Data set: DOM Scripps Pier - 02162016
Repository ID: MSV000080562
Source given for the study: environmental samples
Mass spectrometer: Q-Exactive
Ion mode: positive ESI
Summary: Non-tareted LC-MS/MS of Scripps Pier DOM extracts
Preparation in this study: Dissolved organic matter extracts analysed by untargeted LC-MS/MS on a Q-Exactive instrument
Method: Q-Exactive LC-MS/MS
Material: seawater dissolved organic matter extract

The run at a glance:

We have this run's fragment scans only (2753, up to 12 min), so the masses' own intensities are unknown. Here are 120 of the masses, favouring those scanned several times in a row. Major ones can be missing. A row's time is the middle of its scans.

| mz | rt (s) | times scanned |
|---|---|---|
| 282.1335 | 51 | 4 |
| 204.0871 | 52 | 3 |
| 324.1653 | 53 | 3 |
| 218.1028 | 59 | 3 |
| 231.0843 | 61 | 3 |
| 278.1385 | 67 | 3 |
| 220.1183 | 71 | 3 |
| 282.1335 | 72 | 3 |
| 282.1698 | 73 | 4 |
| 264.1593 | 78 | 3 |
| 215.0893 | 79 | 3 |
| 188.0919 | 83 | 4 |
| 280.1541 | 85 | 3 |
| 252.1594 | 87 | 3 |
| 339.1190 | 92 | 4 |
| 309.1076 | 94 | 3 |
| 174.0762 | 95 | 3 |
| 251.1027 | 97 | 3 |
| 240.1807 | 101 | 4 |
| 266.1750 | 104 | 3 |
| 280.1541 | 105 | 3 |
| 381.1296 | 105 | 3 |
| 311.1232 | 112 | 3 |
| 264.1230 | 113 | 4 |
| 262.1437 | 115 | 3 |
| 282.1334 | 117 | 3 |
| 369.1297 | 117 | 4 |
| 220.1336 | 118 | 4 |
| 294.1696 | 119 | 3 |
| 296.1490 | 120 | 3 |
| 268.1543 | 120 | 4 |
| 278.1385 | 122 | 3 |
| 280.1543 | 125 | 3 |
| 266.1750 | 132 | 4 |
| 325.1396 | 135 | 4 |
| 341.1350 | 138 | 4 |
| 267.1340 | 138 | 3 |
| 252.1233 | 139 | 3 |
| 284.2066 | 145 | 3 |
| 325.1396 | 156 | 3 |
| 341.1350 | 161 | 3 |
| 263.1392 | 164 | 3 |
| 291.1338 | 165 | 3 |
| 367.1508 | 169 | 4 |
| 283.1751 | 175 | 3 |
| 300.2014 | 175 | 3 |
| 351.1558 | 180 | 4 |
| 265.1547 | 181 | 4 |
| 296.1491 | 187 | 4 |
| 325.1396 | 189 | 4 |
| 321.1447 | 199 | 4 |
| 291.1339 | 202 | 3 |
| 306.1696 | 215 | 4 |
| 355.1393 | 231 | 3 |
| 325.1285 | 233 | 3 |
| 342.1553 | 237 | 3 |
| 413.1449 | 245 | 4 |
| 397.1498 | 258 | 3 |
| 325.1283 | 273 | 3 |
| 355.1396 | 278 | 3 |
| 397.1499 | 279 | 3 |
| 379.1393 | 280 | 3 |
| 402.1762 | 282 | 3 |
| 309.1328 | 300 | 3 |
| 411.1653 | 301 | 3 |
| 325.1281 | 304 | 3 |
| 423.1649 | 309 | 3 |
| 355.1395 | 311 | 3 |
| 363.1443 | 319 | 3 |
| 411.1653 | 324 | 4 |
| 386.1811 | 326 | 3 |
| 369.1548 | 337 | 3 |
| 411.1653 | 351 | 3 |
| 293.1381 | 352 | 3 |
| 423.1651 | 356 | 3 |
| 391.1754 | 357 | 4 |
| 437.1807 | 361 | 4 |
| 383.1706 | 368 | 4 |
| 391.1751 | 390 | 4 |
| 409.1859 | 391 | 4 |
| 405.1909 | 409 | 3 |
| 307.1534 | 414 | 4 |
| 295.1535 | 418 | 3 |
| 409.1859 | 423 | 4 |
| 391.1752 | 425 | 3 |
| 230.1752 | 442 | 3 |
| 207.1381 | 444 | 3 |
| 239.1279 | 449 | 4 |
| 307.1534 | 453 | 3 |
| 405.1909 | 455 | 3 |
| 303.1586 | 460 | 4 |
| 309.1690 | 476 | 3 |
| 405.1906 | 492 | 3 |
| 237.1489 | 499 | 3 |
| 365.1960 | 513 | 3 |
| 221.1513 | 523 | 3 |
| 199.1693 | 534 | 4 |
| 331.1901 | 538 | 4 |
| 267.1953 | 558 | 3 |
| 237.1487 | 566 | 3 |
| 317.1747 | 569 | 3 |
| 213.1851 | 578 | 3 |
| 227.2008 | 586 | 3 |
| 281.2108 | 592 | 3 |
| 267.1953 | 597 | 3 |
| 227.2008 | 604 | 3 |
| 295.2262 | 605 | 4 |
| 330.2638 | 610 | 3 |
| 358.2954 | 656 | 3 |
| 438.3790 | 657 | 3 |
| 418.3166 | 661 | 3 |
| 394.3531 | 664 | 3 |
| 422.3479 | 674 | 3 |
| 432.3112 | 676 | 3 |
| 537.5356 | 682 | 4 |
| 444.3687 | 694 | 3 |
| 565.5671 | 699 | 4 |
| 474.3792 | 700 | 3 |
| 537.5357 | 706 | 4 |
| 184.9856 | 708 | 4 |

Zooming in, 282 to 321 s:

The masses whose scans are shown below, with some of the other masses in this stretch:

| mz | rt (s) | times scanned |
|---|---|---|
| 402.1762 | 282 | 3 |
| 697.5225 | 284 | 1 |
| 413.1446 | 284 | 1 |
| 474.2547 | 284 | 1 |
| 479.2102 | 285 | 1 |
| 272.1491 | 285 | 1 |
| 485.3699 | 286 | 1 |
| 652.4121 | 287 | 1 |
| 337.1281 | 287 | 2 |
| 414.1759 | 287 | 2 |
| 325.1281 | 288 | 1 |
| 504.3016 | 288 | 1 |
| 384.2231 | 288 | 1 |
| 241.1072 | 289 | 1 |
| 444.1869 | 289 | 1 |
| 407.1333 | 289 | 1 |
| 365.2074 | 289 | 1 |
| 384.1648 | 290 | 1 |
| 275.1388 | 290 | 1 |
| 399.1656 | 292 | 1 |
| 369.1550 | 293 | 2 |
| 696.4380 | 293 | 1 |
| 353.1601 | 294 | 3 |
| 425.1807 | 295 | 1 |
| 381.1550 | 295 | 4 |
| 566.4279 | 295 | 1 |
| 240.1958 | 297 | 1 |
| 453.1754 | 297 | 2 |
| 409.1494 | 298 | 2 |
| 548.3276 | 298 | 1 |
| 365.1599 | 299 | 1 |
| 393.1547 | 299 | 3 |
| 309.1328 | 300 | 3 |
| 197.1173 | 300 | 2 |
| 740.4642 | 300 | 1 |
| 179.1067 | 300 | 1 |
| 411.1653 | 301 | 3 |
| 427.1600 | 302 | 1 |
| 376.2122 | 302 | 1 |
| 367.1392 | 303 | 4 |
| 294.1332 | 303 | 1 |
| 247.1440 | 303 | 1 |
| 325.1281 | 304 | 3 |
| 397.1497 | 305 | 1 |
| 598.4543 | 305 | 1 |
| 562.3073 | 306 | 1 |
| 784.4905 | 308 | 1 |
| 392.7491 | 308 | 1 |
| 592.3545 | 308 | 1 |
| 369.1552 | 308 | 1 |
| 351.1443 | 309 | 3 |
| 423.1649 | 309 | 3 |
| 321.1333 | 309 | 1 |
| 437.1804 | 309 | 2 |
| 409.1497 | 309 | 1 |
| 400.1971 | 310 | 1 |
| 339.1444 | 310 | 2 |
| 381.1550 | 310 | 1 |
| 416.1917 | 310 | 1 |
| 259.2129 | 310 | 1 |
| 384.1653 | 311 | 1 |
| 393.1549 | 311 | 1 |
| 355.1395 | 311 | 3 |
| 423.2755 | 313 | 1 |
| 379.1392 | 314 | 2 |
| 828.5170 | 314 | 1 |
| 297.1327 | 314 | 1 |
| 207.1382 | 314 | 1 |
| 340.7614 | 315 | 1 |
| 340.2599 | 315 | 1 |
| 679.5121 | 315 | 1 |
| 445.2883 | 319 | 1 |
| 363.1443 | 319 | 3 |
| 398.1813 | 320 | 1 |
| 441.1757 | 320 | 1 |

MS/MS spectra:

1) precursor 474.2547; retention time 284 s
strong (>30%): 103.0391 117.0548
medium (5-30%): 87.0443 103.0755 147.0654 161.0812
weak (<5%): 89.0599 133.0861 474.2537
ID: Likely COC(=O)COCCOCCOCCOCCOCCOCCOCCOCC(=O)O (C19H36O12, [M+NH4]+).
Candidates for C19H36O12 [M+NH4]+, with the chance of each:
COC(=O)COCCOCCOCCOCCOCCOCCOCCOCC(=O)O: 72%
none of these: 28%
Fragment ions:
87.0443 C4H7O2+
89.0599 C4H9O2+
103.0391 C4H7O3+
103.0755 C5H11O2+
117.0548 C5H9O3+ (piece *CCOCC(=O)OC)
133.0861 C6H13O3+
147.0654 C6H11O4+
161.0812 C7H13O4+ (piece *CCOCCOCC(=O)OC)
474.2537 precursor

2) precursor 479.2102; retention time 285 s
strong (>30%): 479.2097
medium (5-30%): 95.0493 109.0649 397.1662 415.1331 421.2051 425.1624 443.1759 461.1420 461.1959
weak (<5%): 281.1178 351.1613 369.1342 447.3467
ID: Elutes with scan 1, and together they fit one molecule, C19H36O12, as [M+NH4]+ there and [M+Na]+ here. Tentatively COC(=O)COCCOCCOCCOCCOCCOCCOCCOCC(=O)O (C19H36O12, [M+Na]+). This ion alone may not settle the call.
Fragment ions:
95.0493 C6H7O+
109.0649 C7H9O+
421.2051 C17H34NaO10+ loss of C2H2O2
425.1624 C15H30NaO12+ loss of C4H6
479.2097 precursor

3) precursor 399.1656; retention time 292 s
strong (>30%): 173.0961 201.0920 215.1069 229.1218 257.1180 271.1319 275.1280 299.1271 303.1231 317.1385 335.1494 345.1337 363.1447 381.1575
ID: C19H27O9+; most likely C19H26O9 as [M+H]+. No structure assigned.
Fragment ions:
173.0961 C12H13O+
201.0920 C13H13O2+
215.1069 C14H15O2+
229.1218 C15H17O2+
257.1180 C16H17O3+
275.1280 C16H19O4+
299.1271 C18H19O4+
303.1231 C17H19O5+
317.1385 C18H21O5+
335.1494 C18H23O6+ loss of CH2O2 + H2O
345.1337 C19H21O6+ loss of 3 H2O
363.1447 C19H23O7+ loss of 2 H2O

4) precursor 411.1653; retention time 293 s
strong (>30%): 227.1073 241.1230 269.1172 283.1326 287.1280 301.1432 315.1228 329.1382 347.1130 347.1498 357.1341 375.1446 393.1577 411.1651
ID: [M+H]+ of C20H26O9; a weak lead is Bruceine D, CC1=CC(=O)C(O)C2(C)C1CC1OC(=O)C(O)C3(O)C4(C)OCC13C2C(O)C4O or something close to it.
Fragment ions:
227.1073 C15H15O2+
241.1230 C16H17O2+
269.1172 C17H17O3+
283.1326 C18H19O3+
287.1280 C17H19O4+
301.1432 C18H21O4+
315.1228 C18H19O5+
329.1382 C19H21O5+
347.1130 C18H19O7+
347.1498 C19H23O6+ loss of CH2O2 + H2O
357.1341 C20H21O6+ loss of 3 H2O
375.1446 C20H23O7+ loss of 2 H2O
411.1651 precursor

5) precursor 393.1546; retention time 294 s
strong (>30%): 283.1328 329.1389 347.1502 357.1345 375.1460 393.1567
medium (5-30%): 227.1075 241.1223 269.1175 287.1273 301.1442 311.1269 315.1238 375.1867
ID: Composition C20H25O8+; not identified further.
Fragment ions:
227.1075 C15H15O2+
241.1223 C16H17O2+
269.1175 C17H17O3+
283.1328 C18H19O3+
287.1273 C17H19O4+
301.1442 C18H21O4+ loss of C2H4O4
311.1269 C19H19O4+
315.1238 C18H19O5+ loss of C2H6O3
329.1389 C19H21O5+ loss of CH2O2 + H2O
347.1502 C19H23O6+ loss of CH2O2
357.1345 C20H21O6+ loss of 2 H2O
393.1567 precursor

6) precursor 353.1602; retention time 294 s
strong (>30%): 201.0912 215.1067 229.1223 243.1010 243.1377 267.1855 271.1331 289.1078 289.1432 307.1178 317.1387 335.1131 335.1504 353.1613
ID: C18H25O7+; most likely C18H24O7 as [M+H]+. No structure assigned.
Fragment ions:
201.0912 C13H13O2+
215.1067 C14H15O2+
229.1223 C15H17O2+
243.1010 C15H15O3+
243.1377 C16H19O2+
271.1331 C17H19O3+
289.1078 C16H17O5+
289.1432 C17H21O4+ loss of CH2O2 + H2O
307.1178 C16H19O6+ loss of C2H6O
317.1387 C18H21O5+ loss of 2 H2O
335.1504 C18H23O6+ loss of H2O
353.1613 precursor

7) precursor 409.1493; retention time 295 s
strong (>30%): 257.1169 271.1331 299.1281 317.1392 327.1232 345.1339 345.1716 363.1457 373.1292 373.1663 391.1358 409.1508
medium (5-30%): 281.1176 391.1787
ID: [M+H]+ of C20H24O9; a weak lead is Eurycomanone, C=C1C(O)C2(O)OCC34C(CC5C(C)=CC(=O)C(O)C5(C)C23)OC(=O)C(O)C14O or something close to it.
Candidates for C20H24O9 [M+H]+, with the chance of each:
Eurycomanone, C=C1C(O)C2(O)OCC34C(CC5C(C)=CC(=O)C(O)C5(C)C23)OC(=O)C(O)C14O: 19%
CC1C(=O)OC2C(O)C34C5CC(C(C)(C)C)C36CC(=O)OC6OC4(C(=O)O5)C12O: 9%
CC1=CC(=O)C(O)C2(C)C1CC1OC(=O)C(O)C3(O)C(C)C4(O)C(=O)OCC13C42: 7%
none of these: 65%
Fragment ions:
257.1169 C16H17O3+
271.1331 C17H19O3+
281.1176 C18H17O3+
299.1281 C18H19O4+
317.1392 C18H21O5+ loss of C2H4O4
327.1232 C19H19O5+
345.1339 C19H21O6+ loss of CH2O2 + H2O
363.1457 C19H23O7+ loss of CH2O2
373.1292 C20H21O7+ loss of 2 H2O
409.1508 precursor

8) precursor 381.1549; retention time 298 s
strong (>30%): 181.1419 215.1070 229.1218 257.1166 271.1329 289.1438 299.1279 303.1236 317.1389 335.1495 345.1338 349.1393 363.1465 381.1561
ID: C19H25O8+; most likely C19H24O8 as [M+H]+. No structure assigned.
Fragment ions:
215.1070 C14H15O2+
229.1218 C15H17O2+
257.1166 C16H17O3+
271.1329 C17H19O3+
289.1438 C17H21O4+ loss of C2H4O4
299.1279 C18H19O4+
303.1236 C17H19O5+ loss of C2H6O3
317.1389 C18H21O5+ loss of CH2O2 + H2O
335.1495 C18H23O6+ loss of CH2O2
345.1338 C19H21O6+ loss of 2 H2O
381.1561 precursor

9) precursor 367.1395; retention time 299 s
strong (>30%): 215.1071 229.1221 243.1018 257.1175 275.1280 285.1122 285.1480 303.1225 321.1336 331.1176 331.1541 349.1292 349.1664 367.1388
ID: Composition C18H23O8+; not identified further.
Fragment ions:
215.1071 C14H15O2+
229.1221 C15H17O2+
243.1018 C15H15O3+
257.1175 C16H17O3+
275.1280 C16H19O4+ loss of C2H4O4
285.1122 C17H17O4+
303.1225 C17H19O5+ loss of CH2O2 + H2O
321.1336 C17H21O6+ loss of CH2O2
331.1176 C18H19O6+ loss of 2 H2O
349.1292 C18H21O7+ loss of H2O
367.1388 precursor

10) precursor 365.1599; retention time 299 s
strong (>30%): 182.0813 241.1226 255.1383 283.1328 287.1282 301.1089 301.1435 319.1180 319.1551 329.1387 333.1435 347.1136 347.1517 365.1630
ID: Precursor loses 2 H2O to 329.1387, CH2O2 to 319.1551, C2H6O to 319.1180, CH2O2 + H2O to 301.1435.

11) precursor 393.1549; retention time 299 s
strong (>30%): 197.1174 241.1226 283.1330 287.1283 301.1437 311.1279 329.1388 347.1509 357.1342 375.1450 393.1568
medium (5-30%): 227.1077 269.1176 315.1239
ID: C20H25O8+; most likely C20H24O8 as [M+H]+. No structure assigned.
Fragment ions:
197.1174 C11H17O3+
227.1077 C15H15O2+
241.1226 C16H17O2+
269.1176 C17H17O3+
283.1330 C18H19O3+
287.1283 C17H19O4+
301.1437 C18H21O4+ loss of C2H4O4
311.1279 C19H19O4+
315.1239 C18H19O5+ loss of C2H6O3
329.1388 C19H21O5+ loss of CH2O2 + H2O
357.1342 C20H21O6+ loss of 2 H2O
375.1450 C20H23O7+ loss of H2O
393.1568 precursor

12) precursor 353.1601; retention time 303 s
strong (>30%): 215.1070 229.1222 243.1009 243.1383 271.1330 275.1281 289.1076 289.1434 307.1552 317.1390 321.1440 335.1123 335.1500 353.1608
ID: C18H25O7+; most likely C18H24O7 as [M+H]+. No structure assigned.
Fragment ions:
215.1070 C14H15O2+
229.1222 C15H17O2+
243.1009 C15H15O3+
243.1383 C16H19O2+
271.1330 C17H19O3+
275.1281 C16H19O4+ loss of C2H6O3
289.1076 C16H17O5+
289.1434 C17H21O4+ loss of CH2O2 + H2O
307.1552 C17H23O5+ loss of CH2O2
317.1390 C18H21O5+ loss of 2 H2O
335.1500 C18H23O6+ loss of H2O
353.1608 precursor

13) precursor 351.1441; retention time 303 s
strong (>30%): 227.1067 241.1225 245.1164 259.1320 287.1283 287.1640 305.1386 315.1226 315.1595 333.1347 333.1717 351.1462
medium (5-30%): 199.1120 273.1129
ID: Composition C18H23O7+; not identified further.
Fragment ions:
199.1120 C14H15O+
227.1067 C15H15O2+
241.1225 C16H17O2+
273.1129 C16H17O4+ loss of C2H6O3
287.1283 C17H19O4+ loss of CH2O2 + H2O
305.1386 C17H21O5+ loss of CH2O2
315.1226 C18H19O5+ loss of 2 H2O
333.1347 C18H21O6+ loss of H2O
351.1462 precursor

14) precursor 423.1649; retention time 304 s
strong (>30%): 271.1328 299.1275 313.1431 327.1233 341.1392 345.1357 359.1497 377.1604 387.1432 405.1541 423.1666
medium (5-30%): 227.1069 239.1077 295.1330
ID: C21H27O9+; most likely C21H26O9 as [M+H]+. No structure assigned.
Fragment ions:
227.1069 C15H15O2+
239.1077 C16H15O2+
271.1328 C17H19O3+
295.1330 C19H19O3+
299.1275 C18H19O4+
313.1431 C19H21O4+
327.1233 C19H19O5+
341.1392 C20H21O5+
359.1497 C20H23O6+ loss of CH2O2 + H2O
377.1604 C20H25O7+ loss of CH2O2
387.1432 C21H23O7+ loss of 2 H2O
405.1541 C21H25O8+ loss of H2O
423.1666 precursor

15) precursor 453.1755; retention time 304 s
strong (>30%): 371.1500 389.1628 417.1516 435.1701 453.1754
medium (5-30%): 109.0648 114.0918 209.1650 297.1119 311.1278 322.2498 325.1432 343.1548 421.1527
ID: C22H29O10+; most likely C22H28O10 as [M+H]+. No structure assigned.
Fragment ions:
109.0648 C7H9O+
311.1278 C19H19O4+
325.1432 C20H21O4+
343.1548 C20H23O5+
371.1500 C21H23O6+
453.1754 precursor

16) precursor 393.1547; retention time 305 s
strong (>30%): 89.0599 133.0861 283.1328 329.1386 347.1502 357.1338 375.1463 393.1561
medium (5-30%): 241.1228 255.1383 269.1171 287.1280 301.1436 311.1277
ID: Composition C20H25O8+; not identified further.
Fragment ions:
89.0599 C4H9O2+
133.0861 C6H13O3+
241.1228 C16H17O2+
255.1383 C17H19O2+
269.1171 C17H17O3+
283.1328 C18H19O3+
287.1280 C17H19O4+
301.1436 C18H21O4+ loss of C2H4O4
311.1277 C19H19O4+
329.1386 C19H21O5+ loss of CH2O2 + H2O
347.1502 C19H23O6+ loss of CH2O2
357.1338 C20H21O6+ loss of 2 H2O
393.1561 precursor

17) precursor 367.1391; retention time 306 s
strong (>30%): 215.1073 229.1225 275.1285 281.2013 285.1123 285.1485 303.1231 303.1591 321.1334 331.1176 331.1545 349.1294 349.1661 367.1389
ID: C18H23O8+; most likely C18H22O8 as [M+H]+. No structure assigned.
Fragment ions:
215.1073 C14H15O2+
229.1225 C15H17O2+
275.1285 C16H19O4+ loss of C2H4O4
285.1123 C17H17O4+
303.1231 C17H19O5+ loss of CH2O2 + H2O
321.1334 C17H21O6+ loss of CH2O2
331.1176 C18H19O6+ loss of 2 H2O
349.1294 C18H21O7+ loss of H2O
367.1389 precursor

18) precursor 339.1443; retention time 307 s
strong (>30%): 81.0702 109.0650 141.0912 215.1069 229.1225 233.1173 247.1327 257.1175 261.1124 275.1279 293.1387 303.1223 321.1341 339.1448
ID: Composition C17H23O7+; not identified further.
Fragment ions:
81.0702 C6H9+
109.0650 C7H9O+
141.0912 C8H13O2+
215.1069 C14H15O2+
229.1225 C15H17O2+
233.1173 C14H17O3+
247.1327 C15H19O3+ loss of C2H4O4
257.1175 C16H17O3+
261.1124 C15H17O4+ loss of C2H6O3
275.1279 C16H19O4+ loss of CH2O2 + H2O
293.1387 C16H21O5+ loss of CH2O2
303.1223 C17H19O5+ loss of 2 H2O
321.1341 C17H21O6+ loss of H2O
339.1448 precursor

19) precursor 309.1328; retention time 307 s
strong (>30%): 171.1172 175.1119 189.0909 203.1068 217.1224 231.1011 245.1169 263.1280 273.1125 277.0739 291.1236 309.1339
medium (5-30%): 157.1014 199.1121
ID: C16H21O6+; most likely C16H20O6 as [M+H]+. No structure assigned.
Fragment ions:
157.1014 C12H13+
171.1172 C13H15+
175.1119 C12H15O+
189.0909 C12H13O2+
199.1121 C14H15O+
203.1068 C13H15O2+
217.1224 C14H17O2+ loss of C2H4O4
231.1011 C14H15O3+ loss of C2H6O3
245.1169 C15H17O3+ loss of CH2O2 + H2O
263.1280 C15H19O4+ loss of CH2O2
273.1125 C16H17O4+ loss of 2 H2O
291.1236 C16H19O5+ loss of H2O
309.1339 precursor

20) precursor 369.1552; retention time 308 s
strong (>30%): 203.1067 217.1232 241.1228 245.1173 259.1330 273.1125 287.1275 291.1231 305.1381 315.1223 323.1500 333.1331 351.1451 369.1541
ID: C18H25O8+; most likely C18H24O8 as [M+H]+. No structure assigned.
Fragment ions:
203.1067 C13H15O2+
217.1232 C14H17O2+
241.1228 C16H17O2+
245.1173 C15H17O3+
259.1330 C16H19O3+
273.1125 C16H17O4+
287.1275 C17H19O4+
291.1231 C16H19O5+ loss of C2H6O3
305.1381 C17H21O5+ loss of CH2O2 + H2O
315.1223 C18H19O5+ loss of 3 H2O
323.1500 C17H23O6+ loss of CH2O2
333.1331 C18H21O6+ loss of 2 H2O
351.1451 C18H23O7+ loss of H2O
369.1541 precursor

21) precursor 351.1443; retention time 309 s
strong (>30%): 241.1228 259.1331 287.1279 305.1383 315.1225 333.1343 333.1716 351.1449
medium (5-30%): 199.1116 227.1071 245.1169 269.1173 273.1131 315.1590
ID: Composition C18H23O7+; not identified further.
Fragment ions:
199.1116 C14H15O+
227.1071 C15H15O2+
241.1228 C16H17O2+
245.1169 C15H17O3+
259.1331 C16H19O3+ loss of C2H4O4
269.1173 C17H17O3+
273.1131 C16H17O4+ loss of C2H6O3
287.1279 C17H19O4+ loss of CH2O2 + H2O
305.1383 C17H21O5+ loss of CH2O2
315.1225 C18H19O5+ loss of 2 H2O
333.1343 C18H21O6+ loss of H2O
351.1449 precursor

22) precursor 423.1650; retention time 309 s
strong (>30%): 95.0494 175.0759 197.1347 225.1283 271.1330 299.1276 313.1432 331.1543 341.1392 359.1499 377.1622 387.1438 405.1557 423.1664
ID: C21H27O9+; most likely C21H26O9 as [M+H]+. No structure assigned.
Fragment ions:
95.0494 C6H7O+
175.0759 C11H11O2+
225.1283 C16H17O+
271.1330 C17H19O3+
299.1276 C18H19O4+
313.1432 C19H21O4+
331.1543 C19H23O5+ loss of C2H4O4
341.1392 C20H21O5+
359.1499 C20H23O6+ loss of CH2O2 + H2O
387.1438 C21H23O7+ loss of 2 H2O
405.1557 C21H25O8+ loss of H2O
423.1664 precursor

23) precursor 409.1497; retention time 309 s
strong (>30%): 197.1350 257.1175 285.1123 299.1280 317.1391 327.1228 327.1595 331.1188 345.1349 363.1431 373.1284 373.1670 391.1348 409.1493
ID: Composition C20H25O9+; not identified further.
Fragment ions:
257.1175 C16H17O3+
285.1123 C17H17O4+
299.1280 C18H19O4+
317.1391 C18H21O5+ loss of C2H4O4
327.1228 C19H19O5+
331.1188 C18H19O6+ loss of C2H6O3
345.1349 C19H21O6+ loss of CH2O2 + H2O
363.1431 C19H23O7+ loss of CH2O2
373.1284 C20H21O7+ loss of 2 H2O
409.1493 precursor

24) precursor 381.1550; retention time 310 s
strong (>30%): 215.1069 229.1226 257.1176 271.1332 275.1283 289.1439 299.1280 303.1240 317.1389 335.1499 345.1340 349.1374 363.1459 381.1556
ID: C19H25O8+; most likely C19H24O8 as [M+H]+. No structure assigned.
Fragment ions:
215.1069 C14H15O2+
229.1226 C15H17O2+
257.1176 C16H17O3+
271.1332 C17H19O3+
275.1283 C16H19O4+
289.1439 C17H21O4+ loss of C2H4O4
299.1280 C18H19O4+
303.1240 C17H19O5+ loss of C2H6O3
317.1389 C18H21O5+ loss of CH2O2 + H2O
335.1499 C18H23O6+ loss of CH2O2
345.1340 C19H21O6+ loss of 2 H2O
381.1556 precursor

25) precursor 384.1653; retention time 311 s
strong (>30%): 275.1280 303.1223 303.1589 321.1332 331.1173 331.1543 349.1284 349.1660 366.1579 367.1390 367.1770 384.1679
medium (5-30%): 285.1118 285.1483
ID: C18H26NO8+; most likely C18H22O8 as [M+NH4]+. No structure assigned.
Fragment ions:
275.1280 C16H19O4+
285.1118 C17H17O4+
303.1223 C17H19O5+
321.1332 C17H21O6+ loss of CH5NO2
331.1173 C18H19O6+ loss of 2 H2O + NH3
349.1284 C18H21O7+ loss of H2O + NH3
367.1390 C18H23O8+ loss of NH3
384.1679 precursor

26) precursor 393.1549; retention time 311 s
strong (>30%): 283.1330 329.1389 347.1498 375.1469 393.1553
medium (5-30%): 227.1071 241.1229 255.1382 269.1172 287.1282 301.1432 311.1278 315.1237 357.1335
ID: Composition C20H25O8+; not identified further.
Fragment ions:
227.1071 C15H15O2+
241.1229 C16H17O2+
255.1382 C17H19O2+
269.1172 C17H17O3+
283.1330 C18H19O3+
287.1282 C17H19O4+
301.1432 C18H21O4+ loss of C2H4O4
311.1278 C19H19O4+
315.1237 C18H19O5+ loss of C2H6O3
329.1389 C19H21O5+ loss of CH2O2 + H2O
347.1498 C19H23O6+ loss of CH2O2
357.1335 C20H21O6+ loss of 2 H2O
393.1553 precursor

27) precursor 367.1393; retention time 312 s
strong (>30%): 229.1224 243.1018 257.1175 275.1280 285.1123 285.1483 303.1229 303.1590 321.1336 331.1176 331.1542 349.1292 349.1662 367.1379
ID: C18H23O8+; most likely C18H22O8 as [M+H]+. No structure assigned.
Fragment ions:
229.1224 C15H17O2+
243.1018 C15H15O3+
257.1175 C16H17O3+
275.1280 C16H19O4+ loss of C2H4O4
285.1123 C17H17O4+
303.1229 C17H19O5+ loss of CH2O2 + H2O
321.1336 C17H21O6+ loss of CH2O2
331.1176 C18H19O6+ loss of 2 H2O
349.1292 C18H21O7+ loss of H2O
367.1379 precursor

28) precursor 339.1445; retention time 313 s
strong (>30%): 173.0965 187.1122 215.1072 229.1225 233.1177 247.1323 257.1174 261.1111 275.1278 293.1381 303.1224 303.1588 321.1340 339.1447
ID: Composition C17H23O7+; not identified further.
Fragment ions:
173.0965 C12H13O+
187.1122 C13H15O+
215.1072 C14H15O2+
229.1225 C15H17O2+
233.1177 C14H17O3+
247.1323 C15H19O3+ loss of C2H4O4
257.1174 C16H17O3+
275.1278 C16H19O4+ loss of CH2O2 + H2O
293.1381 C16H21O5+ loss of CH2O2
303.1224 C17H19O5+ loss of 2 H2O
321.1340 C17H21O6+ loss of H2O
339.1447 precursor

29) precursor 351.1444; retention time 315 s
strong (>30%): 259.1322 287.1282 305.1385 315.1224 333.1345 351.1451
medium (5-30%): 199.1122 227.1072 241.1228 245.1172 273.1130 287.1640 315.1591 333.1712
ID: Composition C18H23O7+; not identified further.
Fragment ions:
199.1122 C14H15O+
227.1072 C15H15O2+
241.1228 C16H17O2+
245.1172 C15H17O3+
259.1322 C16H19O3+ loss of C2H4O4
273.1130 C16H17O4+ loss of C2H6O3
287.1282 C17H19O4+ loss of CH2O2 + H2O
305.1385 C17H21O5+ loss of CH2O2
315.1224 C18H19O5+ loss of 2 H2O
333.1345 C18H21O6+ loss of H2O
351.1451 precursor

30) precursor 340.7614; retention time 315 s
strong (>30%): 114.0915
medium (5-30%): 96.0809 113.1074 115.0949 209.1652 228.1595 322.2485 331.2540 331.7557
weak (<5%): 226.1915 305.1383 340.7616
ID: Fragments with one fitting formula: 114.0915 C6H12NO+, 113.1074 C6H13N2+, 96.0809 C6H10N+.

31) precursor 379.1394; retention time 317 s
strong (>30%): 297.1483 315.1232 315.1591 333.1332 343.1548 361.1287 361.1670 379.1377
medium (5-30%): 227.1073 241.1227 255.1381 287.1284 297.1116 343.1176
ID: Composition C19H23O8+; not identified further.
Fragment ions:
227.1073 C15H15O2+
241.1227 C16H17O2+
255.1381 C17H19O2+
287.1284 C17H19O4+ loss of C2H4O4
297.1116 C18H17O4+
315.1232 C18H19O5+ loss of CH2O2 + H2O
333.1332 C18H21O6+ loss of CH2O2
343.1176 C19H19O6+ loss of 2 H2O
361.1287 C19H21O7+ loss of H2O
379.1377 precursor

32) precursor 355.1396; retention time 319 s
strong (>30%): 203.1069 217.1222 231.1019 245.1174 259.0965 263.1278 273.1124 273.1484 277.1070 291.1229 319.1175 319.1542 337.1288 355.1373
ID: C17H23O8+; most likely C17H22O8 as [M+H]+. No structure assigned.
Fragment ions:
203.1069 C13H15O2+
217.1222 C14H17O2+
231.1019 C14H15O3+
245.1174 C15H17O3+
259.0965 C15H15O4+
263.1278 C15H19O4+ loss of C2H4O4
273.1124 C16H17O4+
277.1070 C15H17O5+ loss of C2H6O3
291.1229 C16H19O5+ loss of CH2O2 + H2O
319.1175 C17H19O6+ loss of 2 H2O
337.1288 C17H21O7+ loss of H2O
355.1373 precursor

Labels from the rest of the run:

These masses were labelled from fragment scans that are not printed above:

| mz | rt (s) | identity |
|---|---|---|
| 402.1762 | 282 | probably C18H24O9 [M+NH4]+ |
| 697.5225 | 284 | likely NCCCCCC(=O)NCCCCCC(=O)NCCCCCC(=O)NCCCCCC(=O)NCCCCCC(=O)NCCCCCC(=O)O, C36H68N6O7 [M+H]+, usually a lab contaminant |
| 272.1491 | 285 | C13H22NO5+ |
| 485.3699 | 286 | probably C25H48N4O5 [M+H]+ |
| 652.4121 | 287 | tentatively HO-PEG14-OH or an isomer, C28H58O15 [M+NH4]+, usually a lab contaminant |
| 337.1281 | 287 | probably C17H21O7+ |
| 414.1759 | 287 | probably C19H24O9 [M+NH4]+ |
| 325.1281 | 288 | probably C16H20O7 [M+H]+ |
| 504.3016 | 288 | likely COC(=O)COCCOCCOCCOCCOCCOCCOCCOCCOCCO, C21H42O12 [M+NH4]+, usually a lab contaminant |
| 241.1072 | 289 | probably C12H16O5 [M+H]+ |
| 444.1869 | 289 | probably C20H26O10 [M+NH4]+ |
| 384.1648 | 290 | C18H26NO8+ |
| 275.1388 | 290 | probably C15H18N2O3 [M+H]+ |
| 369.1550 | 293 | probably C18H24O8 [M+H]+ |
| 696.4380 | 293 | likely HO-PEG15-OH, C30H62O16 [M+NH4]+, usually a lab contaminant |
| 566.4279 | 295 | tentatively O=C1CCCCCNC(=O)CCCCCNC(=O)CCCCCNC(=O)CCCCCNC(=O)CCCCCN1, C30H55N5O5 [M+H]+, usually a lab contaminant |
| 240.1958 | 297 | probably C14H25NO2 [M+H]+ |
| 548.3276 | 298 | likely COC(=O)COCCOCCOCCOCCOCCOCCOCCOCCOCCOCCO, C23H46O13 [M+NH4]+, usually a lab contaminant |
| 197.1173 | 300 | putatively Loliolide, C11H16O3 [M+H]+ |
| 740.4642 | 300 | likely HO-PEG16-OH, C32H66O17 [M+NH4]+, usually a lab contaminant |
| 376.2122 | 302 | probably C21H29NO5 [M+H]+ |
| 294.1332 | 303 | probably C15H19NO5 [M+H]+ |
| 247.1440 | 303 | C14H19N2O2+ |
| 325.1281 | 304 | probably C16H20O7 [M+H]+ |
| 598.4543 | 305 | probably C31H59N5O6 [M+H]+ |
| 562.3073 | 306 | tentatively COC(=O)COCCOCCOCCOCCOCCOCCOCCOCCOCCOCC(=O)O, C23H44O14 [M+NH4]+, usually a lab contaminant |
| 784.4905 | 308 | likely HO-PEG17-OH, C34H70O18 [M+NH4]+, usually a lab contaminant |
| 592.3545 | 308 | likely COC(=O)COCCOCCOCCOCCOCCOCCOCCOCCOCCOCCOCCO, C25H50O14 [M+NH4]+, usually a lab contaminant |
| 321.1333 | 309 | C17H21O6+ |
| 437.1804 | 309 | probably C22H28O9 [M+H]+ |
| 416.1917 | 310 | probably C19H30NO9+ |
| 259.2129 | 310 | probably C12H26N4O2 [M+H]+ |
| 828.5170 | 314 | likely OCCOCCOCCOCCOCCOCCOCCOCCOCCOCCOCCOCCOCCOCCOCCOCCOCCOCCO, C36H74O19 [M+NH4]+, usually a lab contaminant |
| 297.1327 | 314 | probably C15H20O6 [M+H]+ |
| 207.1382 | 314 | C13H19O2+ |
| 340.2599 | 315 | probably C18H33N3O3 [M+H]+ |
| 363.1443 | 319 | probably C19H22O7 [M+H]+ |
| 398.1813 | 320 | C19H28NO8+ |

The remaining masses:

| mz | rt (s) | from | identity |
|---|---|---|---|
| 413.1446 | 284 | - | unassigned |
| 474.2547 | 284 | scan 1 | likely COC(=O)COCCOCCOCCOCCOCCOCCOCCOCC(=O)O, C19H36O12 [M+NH4]+, usually a lab contaminant |
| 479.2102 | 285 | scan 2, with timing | probably [M+Na]+ of the molecule that gives 474.2547 (likely COC(=O)COCCOCCOCCOCCOCCOCCOCCOCC(=O)O), usually a lab contaminant |
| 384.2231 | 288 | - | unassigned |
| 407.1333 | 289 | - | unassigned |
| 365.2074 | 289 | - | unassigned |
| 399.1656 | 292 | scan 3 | probably C19H26O9 [M+H]+ |
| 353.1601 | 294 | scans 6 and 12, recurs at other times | probably C18H24O7 [M+H]+ (perhaps background, or a peak's tail) |
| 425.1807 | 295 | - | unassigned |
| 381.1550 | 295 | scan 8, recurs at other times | probably C19H24O8 [M+H]+ (perhaps background, or a peak's tail) |
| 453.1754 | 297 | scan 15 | probably C22H28O10 [M+H]+ |
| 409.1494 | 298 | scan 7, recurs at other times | tentatively Eurycomanone or an isomer, C20H24O9 [M+H]+ (perhaps background, or a peak's tail) |
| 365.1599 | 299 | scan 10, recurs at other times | unassigned (perhaps background, or a peak's tail) |
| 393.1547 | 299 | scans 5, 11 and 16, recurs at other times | probably C20H24O8 [M+H]+ (perhaps background, or a peak's tail) |
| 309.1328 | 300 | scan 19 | probably C16H20O6 [M+H]+ |
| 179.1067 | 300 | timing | probably [M+H-H2O]+ of the molecule that gives 197.1173 (putatively Loliolide) |
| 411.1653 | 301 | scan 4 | tentatively Bruceine D or an isomer, C20H26O9 [M+H]+ |
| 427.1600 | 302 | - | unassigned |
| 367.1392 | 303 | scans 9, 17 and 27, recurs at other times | probably C18H22O8 [M+H]+ (perhaps background, or a peak's tail) |
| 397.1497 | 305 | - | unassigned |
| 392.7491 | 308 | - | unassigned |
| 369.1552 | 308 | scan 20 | probably C18H24O8 [M+H]+ |
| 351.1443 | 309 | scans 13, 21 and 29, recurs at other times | C18H23O7+ (perhaps background, or a peak's tail) |
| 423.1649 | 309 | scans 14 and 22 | probably C21H26O9 [M+H]+ |
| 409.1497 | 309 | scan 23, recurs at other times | C20H25O9+ (perhaps background, or a peak's tail) |
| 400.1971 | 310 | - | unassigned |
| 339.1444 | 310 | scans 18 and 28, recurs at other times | C17H23O7+ (perhaps background, or a peak's tail) |
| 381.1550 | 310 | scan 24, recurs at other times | probably C19H24O8 [M+H]+ (perhaps background, or a peak's tail) |
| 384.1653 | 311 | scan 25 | probably C18H22O8 [M+NH4]+ |
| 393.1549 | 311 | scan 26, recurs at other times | C20H25O8+ (perhaps background, or a peak's tail) |
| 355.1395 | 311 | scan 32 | probably C17H22O8 [M+H]+ |
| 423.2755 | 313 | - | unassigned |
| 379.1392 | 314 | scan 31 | C19H23O8+ |
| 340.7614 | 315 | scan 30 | unassigned |
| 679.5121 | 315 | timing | probably [2M+H]+ of the molecule that gives 340.2599 (C18H33N3O3) |
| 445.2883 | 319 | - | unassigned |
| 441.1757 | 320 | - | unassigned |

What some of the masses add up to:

- At 284 s, 2 masses probably come from one molecule, likely COC(=O)COCCOCCOCCOCCOCCOCCOCCOCC(=O)O (C19H36O12), usually a lab contaminant: 474.2547 [M+NH4]+ and 479.2102 [M+Na]+.
- At 300 s, 2 masses probably come from one molecule, putatively Loliolide (C11H16O3): 197.1173 [M+H]+ and 179.1067 [M+H-H2O]+.
- At 315 s, 2 masses probably come from one molecule, C18H33N3O3: 340.2599 [M+H]+ and 679.5121 [2M+H]+.